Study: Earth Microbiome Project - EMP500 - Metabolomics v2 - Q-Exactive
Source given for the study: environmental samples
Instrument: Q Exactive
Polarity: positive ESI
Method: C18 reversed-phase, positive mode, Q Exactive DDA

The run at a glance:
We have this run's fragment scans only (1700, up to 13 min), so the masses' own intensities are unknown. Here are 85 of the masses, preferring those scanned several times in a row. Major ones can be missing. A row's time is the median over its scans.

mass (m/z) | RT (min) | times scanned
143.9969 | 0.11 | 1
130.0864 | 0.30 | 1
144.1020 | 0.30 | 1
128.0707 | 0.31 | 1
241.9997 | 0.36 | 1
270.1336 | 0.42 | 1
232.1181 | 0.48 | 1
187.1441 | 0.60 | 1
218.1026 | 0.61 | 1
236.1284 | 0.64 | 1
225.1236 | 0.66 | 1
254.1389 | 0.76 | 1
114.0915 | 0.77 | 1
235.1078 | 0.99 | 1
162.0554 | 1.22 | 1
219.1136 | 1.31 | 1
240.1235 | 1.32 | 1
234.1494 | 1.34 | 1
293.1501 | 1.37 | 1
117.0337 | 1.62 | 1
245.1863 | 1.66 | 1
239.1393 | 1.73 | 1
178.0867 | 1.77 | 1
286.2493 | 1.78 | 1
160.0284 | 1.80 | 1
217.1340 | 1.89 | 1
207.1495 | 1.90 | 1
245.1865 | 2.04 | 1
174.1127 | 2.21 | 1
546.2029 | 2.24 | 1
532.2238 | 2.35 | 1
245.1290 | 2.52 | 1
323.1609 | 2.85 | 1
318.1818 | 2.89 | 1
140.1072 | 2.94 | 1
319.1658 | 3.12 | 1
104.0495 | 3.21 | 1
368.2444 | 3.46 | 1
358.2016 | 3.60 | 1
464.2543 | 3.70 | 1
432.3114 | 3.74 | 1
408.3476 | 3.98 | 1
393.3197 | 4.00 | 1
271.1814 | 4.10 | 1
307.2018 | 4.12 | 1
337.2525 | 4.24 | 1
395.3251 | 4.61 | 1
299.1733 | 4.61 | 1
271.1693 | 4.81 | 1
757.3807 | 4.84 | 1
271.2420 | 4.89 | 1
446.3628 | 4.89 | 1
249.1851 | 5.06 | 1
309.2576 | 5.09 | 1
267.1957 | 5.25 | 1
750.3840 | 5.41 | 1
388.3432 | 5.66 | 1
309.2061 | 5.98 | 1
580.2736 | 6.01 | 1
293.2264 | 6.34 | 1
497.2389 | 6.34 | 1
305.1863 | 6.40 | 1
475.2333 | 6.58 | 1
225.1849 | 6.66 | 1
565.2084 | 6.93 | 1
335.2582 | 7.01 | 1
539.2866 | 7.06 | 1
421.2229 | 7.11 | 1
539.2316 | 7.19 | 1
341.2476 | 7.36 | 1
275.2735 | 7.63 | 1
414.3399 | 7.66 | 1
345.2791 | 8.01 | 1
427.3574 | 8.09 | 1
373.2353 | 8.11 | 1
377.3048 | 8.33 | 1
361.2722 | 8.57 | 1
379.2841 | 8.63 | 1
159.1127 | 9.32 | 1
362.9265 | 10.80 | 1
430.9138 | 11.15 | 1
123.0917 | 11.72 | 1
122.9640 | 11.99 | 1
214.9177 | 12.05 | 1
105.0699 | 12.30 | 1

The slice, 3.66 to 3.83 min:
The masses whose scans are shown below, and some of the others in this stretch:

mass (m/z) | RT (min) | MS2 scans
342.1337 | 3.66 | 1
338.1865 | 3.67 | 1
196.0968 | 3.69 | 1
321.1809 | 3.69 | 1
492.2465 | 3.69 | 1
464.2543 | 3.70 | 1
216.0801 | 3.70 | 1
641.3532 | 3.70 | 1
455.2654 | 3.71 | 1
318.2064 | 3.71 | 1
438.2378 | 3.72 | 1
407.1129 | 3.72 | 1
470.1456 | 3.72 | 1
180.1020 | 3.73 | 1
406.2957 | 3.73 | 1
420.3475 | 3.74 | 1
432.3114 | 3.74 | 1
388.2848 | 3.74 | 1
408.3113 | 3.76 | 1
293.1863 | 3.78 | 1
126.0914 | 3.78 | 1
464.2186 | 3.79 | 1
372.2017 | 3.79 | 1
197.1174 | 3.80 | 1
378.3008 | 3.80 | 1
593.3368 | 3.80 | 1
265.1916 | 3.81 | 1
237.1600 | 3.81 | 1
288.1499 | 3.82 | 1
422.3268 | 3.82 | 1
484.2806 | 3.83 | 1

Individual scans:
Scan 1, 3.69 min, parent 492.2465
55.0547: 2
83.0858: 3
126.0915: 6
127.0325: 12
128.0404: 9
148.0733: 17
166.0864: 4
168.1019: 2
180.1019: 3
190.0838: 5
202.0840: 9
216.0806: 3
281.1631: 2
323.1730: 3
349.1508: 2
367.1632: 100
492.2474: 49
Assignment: Tentative composition C26H35N3NaO5+.
Annotated peaks:
492.2474 C26H35N3NaO5+ (precursor)
367.1632 C19H24N2NaO4+
202.0840 C10H13NNaO2+
190.0838 C9H13NNaO2+
166.0864 C9H12NO2+
148.0733 C7H11NNaO+
126.0915 C7H12NO+

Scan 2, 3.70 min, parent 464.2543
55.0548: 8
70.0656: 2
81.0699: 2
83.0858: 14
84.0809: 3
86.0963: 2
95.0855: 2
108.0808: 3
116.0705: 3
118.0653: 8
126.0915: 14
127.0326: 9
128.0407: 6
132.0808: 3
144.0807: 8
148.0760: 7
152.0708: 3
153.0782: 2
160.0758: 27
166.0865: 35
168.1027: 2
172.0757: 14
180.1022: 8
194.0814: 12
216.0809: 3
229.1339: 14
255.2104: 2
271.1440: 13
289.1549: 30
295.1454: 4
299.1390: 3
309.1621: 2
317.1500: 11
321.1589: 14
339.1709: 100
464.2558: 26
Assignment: Tentative composition C27H34N3O4+.
Annotated peaks:
464.2558 C27H34N3O4+ (precursor)
339.1709 C20H23N2O3+
321.1589 C20H21N2O2+
317.1500 C17H21N2O4+
289.1549 C16H21N2O3+
271.1440 C16H19N2O2+
229.1339 C14H17N2O+
194.0814 C10H12NO3+
180.1022 C10H14NO2+
172.0757 C11H10NO+
166.0865 C9H12NO2+
160.0758 C10H10NO+
148.0760 C9H10NO+
144.0807 C10H10N+
126.0915 C7H12NO+
118.0653 C8H8N+
83.0858 C6H11+
55.0548 C4H7+

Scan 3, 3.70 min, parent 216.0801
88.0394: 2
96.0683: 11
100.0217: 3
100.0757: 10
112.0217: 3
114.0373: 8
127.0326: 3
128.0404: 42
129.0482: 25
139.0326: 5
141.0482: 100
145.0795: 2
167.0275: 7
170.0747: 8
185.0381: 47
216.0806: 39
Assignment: The ion is C8H14N3O2S+.
Annotated peaks:
216.0806 C8H14N3O2S+ (precursor)
185.0381 C7H9N2O2S+
170.0747 C7H12N3S+
167.0275 C7H7N2OS+
141.0482 C6H9N2S+
139.0326 C6H7N2S+
129.0482 C5H9N2S+
114.0373 C5H8NS+
100.0757 C5H10NO+

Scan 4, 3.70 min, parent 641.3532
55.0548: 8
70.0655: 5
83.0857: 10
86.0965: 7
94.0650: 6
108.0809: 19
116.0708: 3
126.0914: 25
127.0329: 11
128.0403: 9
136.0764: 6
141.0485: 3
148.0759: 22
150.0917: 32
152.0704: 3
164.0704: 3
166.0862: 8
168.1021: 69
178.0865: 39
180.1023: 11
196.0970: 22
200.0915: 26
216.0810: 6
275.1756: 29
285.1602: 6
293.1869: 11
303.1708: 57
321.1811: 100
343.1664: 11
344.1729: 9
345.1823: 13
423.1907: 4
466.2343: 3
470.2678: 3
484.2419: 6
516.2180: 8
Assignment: Possibly a dimer of the ion at 321.1811. Fragments with one fitting formula: 168.1021 C9H14NO2+, 150.0917 C9H12NO+, 126.0914 C7H12NO+, 108.0809 C7H10N+, 94.0650 C6H8N+, 86.0965 C5H12N+, 83.0857 C6H11+. Formula: undetermined. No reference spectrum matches.

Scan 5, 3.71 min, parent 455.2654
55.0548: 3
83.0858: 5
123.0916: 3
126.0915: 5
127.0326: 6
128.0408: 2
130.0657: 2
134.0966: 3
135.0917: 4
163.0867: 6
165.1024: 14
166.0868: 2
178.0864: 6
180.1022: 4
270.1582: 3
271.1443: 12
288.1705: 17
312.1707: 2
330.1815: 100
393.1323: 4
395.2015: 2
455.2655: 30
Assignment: The ion is C25H35N4O4+.
Annotated peaks:
455.2655 C25H35N4O4+ (precursor)
330.1815 C18H24N3O3+
288.1705 C16H22N3O2+
271.1443 C16H19N2O2+
178.0864 C10H12NO2+
165.1024 C9H13N2O+
163.0867 C9H11N2O+
135.0917 C8H11N2+
126.0915 C7H12NO+
83.0858 C6H11+

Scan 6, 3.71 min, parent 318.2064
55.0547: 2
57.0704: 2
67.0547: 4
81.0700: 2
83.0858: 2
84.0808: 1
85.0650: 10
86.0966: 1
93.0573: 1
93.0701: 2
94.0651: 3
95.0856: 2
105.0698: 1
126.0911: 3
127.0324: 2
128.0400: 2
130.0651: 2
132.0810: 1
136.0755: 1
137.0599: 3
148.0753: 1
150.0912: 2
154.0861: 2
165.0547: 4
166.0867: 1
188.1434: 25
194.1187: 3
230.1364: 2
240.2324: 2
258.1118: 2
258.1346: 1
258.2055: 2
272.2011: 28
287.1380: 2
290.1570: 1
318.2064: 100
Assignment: The ion is C19H28NO3+.
Annotated peaks:
318.2064 C19H28NO3+ (precursor)
272.2011 C18H26NO+
188.1434 C13H18N+
166.0867 C9H12NO2+
165.0547 C9H9O3+
154.0861 C8H12NO2+
150.0912 C9H12NO+
148.0753 C9H10NO+
137.0599 C8H9O2+
136.0755 C8H10NO+
132.0810 C9H10N+
130.0651 C9H8N+
126.0911 C7H12NO+
105.0698 C8H9+
95.0856 C7H11+
94.0651 C6H8N+
93.0701 C7H9+
86.0966 C5H12N+
85.0650 C5H9O+
84.0808 C5H10N+
83.0858 C6H11+
81.0700 C6H9+
67.0547 C5H7+
57.0704 C4H9+
55.0547 C4H7+

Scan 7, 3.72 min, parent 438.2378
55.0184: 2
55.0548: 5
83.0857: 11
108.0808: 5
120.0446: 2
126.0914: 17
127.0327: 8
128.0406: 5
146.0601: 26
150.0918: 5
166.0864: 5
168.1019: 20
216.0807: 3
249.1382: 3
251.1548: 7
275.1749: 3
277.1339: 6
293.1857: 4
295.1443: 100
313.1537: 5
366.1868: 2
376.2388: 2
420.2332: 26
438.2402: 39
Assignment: Tentative composition C25H32N3O4+.
Annotated peaks:
438.2402 C25H32N3O4+ (precursor)
295.1443 C18H19N2O2+
293.1857 C16H25N2O3+
277.1339 C18H17N2O+
251.1548 C17H19N2+
168.1019 C9H14NO2+
166.0864 C9H12NO2+
150.0918 C9H12NO+
146.0601 C9H8NO+
126.0914 C7H12NO+
108.0808 C7H10N+
83.0857 C6H11+
55.0548 C4H7+

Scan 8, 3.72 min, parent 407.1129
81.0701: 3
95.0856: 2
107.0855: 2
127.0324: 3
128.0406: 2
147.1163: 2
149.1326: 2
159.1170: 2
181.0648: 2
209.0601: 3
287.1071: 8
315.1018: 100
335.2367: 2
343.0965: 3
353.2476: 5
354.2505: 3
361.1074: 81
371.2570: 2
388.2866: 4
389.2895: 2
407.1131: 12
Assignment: Tentative composition C23H19O7+.
Annotated peaks:
407.1131 C23H19O7+ (precursor)
361.1074 C22H17O5+
315.1018 C21H15O3+
287.1071 C20H15O2+

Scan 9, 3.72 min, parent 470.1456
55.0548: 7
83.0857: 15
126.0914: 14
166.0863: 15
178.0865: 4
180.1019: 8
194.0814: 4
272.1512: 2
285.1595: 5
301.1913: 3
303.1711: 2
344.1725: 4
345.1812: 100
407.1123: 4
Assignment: Fragments with one fitting formula: 166.0863 C9H12NO2+, 126.0914 C7H12NO+, 83.0857 C6H11+, 55.0548 C4H7+. Formula: undetermined. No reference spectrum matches.

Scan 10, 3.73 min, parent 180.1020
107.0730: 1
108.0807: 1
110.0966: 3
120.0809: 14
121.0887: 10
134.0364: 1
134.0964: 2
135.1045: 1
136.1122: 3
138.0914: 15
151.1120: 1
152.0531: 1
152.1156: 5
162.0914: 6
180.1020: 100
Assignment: The ion is C10H14NO2+.
Annotated peaks:
180.1020 C10H14NO2+ (precursor)
162.0914 C10H12NO+
138.0914 C8H12NO+
136.1122 C9H14N+
134.0964 C9H12N+
120.0809 C8H10N+
110.0966 C7H12N+
108.0807 C7H10N+

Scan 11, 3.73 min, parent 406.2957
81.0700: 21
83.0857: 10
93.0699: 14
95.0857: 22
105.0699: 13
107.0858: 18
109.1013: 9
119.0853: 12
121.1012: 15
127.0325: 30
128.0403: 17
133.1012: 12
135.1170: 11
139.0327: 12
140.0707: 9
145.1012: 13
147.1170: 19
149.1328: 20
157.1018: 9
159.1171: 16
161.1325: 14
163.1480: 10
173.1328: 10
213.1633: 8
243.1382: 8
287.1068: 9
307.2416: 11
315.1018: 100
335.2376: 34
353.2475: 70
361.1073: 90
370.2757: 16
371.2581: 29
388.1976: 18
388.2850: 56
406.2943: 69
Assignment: The ion is C24H40NO4+.
Structure candidates for C24H36O4 [M+NH4]+, most likely first:
CC1CCC2(C)C(CCC3C2CC(O)C2(C)C(C4=CC(=O)OC4)CCC32O)C1 (14%)
3,12-Diketocholanic acid, CC(CCC(=O)O)C1CCC2C3CCC4CC(=O)CCC4(C)C3CC(=O)C12C (5%)
CC1(O)CCC2(C)C(CCC3C2CCC2(C)C(C4=CC(=O)OC4)CCC32O)C1 (4%)
something else (77%)
Annotated peaks:
406.2943 C24H40NO4+ (precursor)
388.2850 C24H38NO3+
371.2581 C24H35O3+
353.2475 C24H33O2+
335.2376 C24H31O+
307.2416 C23H31+
213.1633 C16H21+
173.1328 C13H17+
163.1480 C12H19+
161.1325 C12H17+
159.1171 C12H15+
157.1018 C12H13+
149.1328 C11H17+
147.1170 C11H15+
145.1012 C11H13+
140.0707 C7H10NO2+
135.1170 C10H15+
133.1012 C10H13+
119.0853 C9H11+
109.1013 C8H13+
107.0858 C8H11+
105.0699 C8H9+
95.0857 C7H11+
93.0699 C7H9+
83.0857 C6H11+
81.0700 C6H9+

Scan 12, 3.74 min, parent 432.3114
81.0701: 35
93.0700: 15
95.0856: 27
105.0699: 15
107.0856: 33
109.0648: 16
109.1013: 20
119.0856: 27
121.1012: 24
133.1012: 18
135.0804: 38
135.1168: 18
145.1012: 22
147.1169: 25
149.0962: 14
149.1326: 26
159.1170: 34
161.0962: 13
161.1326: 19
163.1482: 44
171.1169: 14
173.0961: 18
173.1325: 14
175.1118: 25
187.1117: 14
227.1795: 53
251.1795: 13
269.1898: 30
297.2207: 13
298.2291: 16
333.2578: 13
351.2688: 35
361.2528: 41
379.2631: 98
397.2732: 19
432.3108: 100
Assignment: The ion is C26H42NO4+.
Annotated peaks:
432.3108 C26H42NO4+ (precursor)
397.2732 C26H37O3+
379.2631 C26H35O2+
361.2528 C26H33O+
351.2688 C25H35O+
333.2578 C25H33+
298.2291 C21H30O+•
297.2207 C21H29O+
269.1898 C19H25O+
227.1795 C17H23+
187.1117 C13H15O+
175.1118 C12H15O+
173.1325 C13H17+
173.0961 C12H13O+
171.1169 C13H15+
163.1482 C12H19+
161.1326 C12H17+
161.0962 C11H13O+
159.1170 C12H15+
149.1326 C11H17+
149.0962 C10H13O+
147.1169 C11H15+
145.1012 C11H13+
135.1168 C10H15+
135.0804 C9H11O+
133.1012 C10H13+
119.0856 C9H11+
109.1013 C8H13+
109.0648 C7H9O+
107.0856 C8H11+
105.0699 C8H9+
95.0856 C7H11+
93.0700 C7H9+
81.0701 C6H9+

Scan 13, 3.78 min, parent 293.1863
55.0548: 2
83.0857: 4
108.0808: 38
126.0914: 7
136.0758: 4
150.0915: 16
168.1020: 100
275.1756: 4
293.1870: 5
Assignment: The ion is C16H25N2O3+.
Annotated peaks:
293.1870 C16H25N2O3+ (precursor)
275.1756 C16H23N2O2+
168.1020 C9H14NO2+
150.0915 C9H12NO+
136.0758 C8H10NO+
126.0914 C7H12NO+
108.0808 C7H10N+
83.0857 C6H11+

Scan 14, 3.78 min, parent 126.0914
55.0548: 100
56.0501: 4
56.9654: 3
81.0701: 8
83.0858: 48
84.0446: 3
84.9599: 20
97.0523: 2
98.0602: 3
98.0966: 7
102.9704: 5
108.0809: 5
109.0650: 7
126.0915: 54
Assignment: The ion is C7H12NO+.
Annotated peaks:
126.0915 C7H12NO+ (precursor)
109.0650 C7H9O+
108.0809 C7H10N+
98.0966 C6H12N+
83.0858 C6H11+
81.0701 C6H9+
56.0501 C3H6N+
55.0548 C4H7+

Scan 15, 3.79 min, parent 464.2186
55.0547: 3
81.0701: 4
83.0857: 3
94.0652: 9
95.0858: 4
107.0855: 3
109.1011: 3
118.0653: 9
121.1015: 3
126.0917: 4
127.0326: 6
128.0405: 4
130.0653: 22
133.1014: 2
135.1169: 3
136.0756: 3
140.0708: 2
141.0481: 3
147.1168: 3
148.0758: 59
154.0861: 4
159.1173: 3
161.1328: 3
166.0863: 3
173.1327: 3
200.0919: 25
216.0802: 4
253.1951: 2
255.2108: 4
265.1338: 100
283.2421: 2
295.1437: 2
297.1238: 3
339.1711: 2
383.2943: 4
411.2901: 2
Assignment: Tentative formulas, best first: C26H30N3O5+ 0.59. Top candidate: [M+H]+ of C26H29N3O5. Under C26H30N3O5+: fragments: 265.1338 C17H17N2O+, 216.0802 C16H10N+, 200.0919 C9H14NO4+, 154.0861 C8H12NO2+, 148.0758 C9H10NO+, 130.0653 C9H8N+, 118.0653 C8H8N+, 94.0652 C6H8N+. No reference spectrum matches.

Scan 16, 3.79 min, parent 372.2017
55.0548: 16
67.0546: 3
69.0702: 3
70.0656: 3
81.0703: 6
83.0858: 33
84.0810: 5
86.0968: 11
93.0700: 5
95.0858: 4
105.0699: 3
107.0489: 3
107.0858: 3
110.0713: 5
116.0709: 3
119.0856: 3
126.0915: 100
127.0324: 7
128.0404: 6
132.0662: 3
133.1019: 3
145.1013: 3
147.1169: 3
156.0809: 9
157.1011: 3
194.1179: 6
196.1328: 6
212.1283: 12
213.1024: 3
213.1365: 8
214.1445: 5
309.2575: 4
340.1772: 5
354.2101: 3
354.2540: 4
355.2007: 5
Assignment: Tentative formulas, best first: C18H30NO7+ 0.78. Under C18H30NO7+: fragment formulas: 214.1445 C11H20NO3+, 212.1283 C11H18NO3+, 196.1328 C11H18NO2+, 194.1179 C11H16NO2+, 156.0809 C11H10N+, 95.0858 C7H11+, 93.0700 C7H9+, 83.0858 C6H11+, 81.0703 C6H9+, 55.0548 C4H7+. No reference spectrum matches.

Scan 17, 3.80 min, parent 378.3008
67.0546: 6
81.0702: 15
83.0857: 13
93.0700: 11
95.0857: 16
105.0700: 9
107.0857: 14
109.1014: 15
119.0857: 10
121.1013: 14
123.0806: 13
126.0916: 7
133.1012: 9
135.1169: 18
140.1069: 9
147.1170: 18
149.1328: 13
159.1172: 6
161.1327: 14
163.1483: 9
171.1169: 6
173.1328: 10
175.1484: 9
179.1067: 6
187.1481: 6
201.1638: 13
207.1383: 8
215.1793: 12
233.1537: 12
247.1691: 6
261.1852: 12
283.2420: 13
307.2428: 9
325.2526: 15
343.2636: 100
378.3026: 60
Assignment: The ion is C23H40NO3+.
Annotated peaks:
378.3026 C23H40NO3+ (precursor)
343.2636 C23H35O2+
325.2526 C23H33O+
307.2428 C23H31+
283.2420 C21H31+
261.1852 C17H25O2+
247.1691 C16H23O2+
233.1537 C15H21O2+
215.1793 C16H23+
207.1383 C13H19O2+
201.1638 C15H21+
187.1481 C14H19+
179.1067 C11H15O2+
175.1484 C13H19+
173.1328 C13H17+
171.1169 C13H15+
163.1483 C12H19+
161.1327 C12H17+
159.1172 C12H15+
149.1328 C11H17+
147.1170 C11H15+
140.1069 C8H14NO+
135.1169 C10H15+
133.1012 C10H13+
126.0916 C7H12NO+
123.0806 C8H11O+
119.0857 C9H11+
109.1014 C8H13+
107.0857 C8H11+
105.0700 C8H9+
95.0857 C7H11+
93.0700 C7H9+
83.0857 C6H11+
81.0702 C6H9+
67.0546 C5H7+

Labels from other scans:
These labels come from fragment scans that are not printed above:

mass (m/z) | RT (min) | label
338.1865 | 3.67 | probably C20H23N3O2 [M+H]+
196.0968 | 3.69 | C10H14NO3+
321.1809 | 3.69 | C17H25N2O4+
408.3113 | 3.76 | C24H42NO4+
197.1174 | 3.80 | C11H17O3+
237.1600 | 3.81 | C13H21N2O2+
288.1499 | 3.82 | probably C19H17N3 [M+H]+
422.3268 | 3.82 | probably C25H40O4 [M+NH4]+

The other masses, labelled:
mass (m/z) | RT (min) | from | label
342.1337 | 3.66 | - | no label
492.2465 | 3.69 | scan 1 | tentatively C26H35N3NaO5+
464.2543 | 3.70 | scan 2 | tentatively C27H34N3O4+
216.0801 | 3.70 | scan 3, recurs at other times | C8H14N3O2S+ (perhaps background, or a peak's tail)
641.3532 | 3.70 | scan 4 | no label
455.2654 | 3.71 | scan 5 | C25H35N4O4+
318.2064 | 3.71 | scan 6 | C19H28NO3+
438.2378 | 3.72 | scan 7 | tentatively C25H32N3O4+
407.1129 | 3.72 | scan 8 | tentatively C23H19O7+
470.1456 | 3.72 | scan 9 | no label
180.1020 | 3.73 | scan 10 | C10H14NO2+
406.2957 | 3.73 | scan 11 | C24H40NO4+
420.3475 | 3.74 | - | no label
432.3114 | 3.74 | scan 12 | C26H42NO4+
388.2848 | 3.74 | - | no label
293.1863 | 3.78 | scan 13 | C16H25N2O3+
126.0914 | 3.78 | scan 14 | C7H12NO+
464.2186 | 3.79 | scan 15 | no label
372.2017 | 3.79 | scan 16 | no label
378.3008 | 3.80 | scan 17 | C23H40NO3+
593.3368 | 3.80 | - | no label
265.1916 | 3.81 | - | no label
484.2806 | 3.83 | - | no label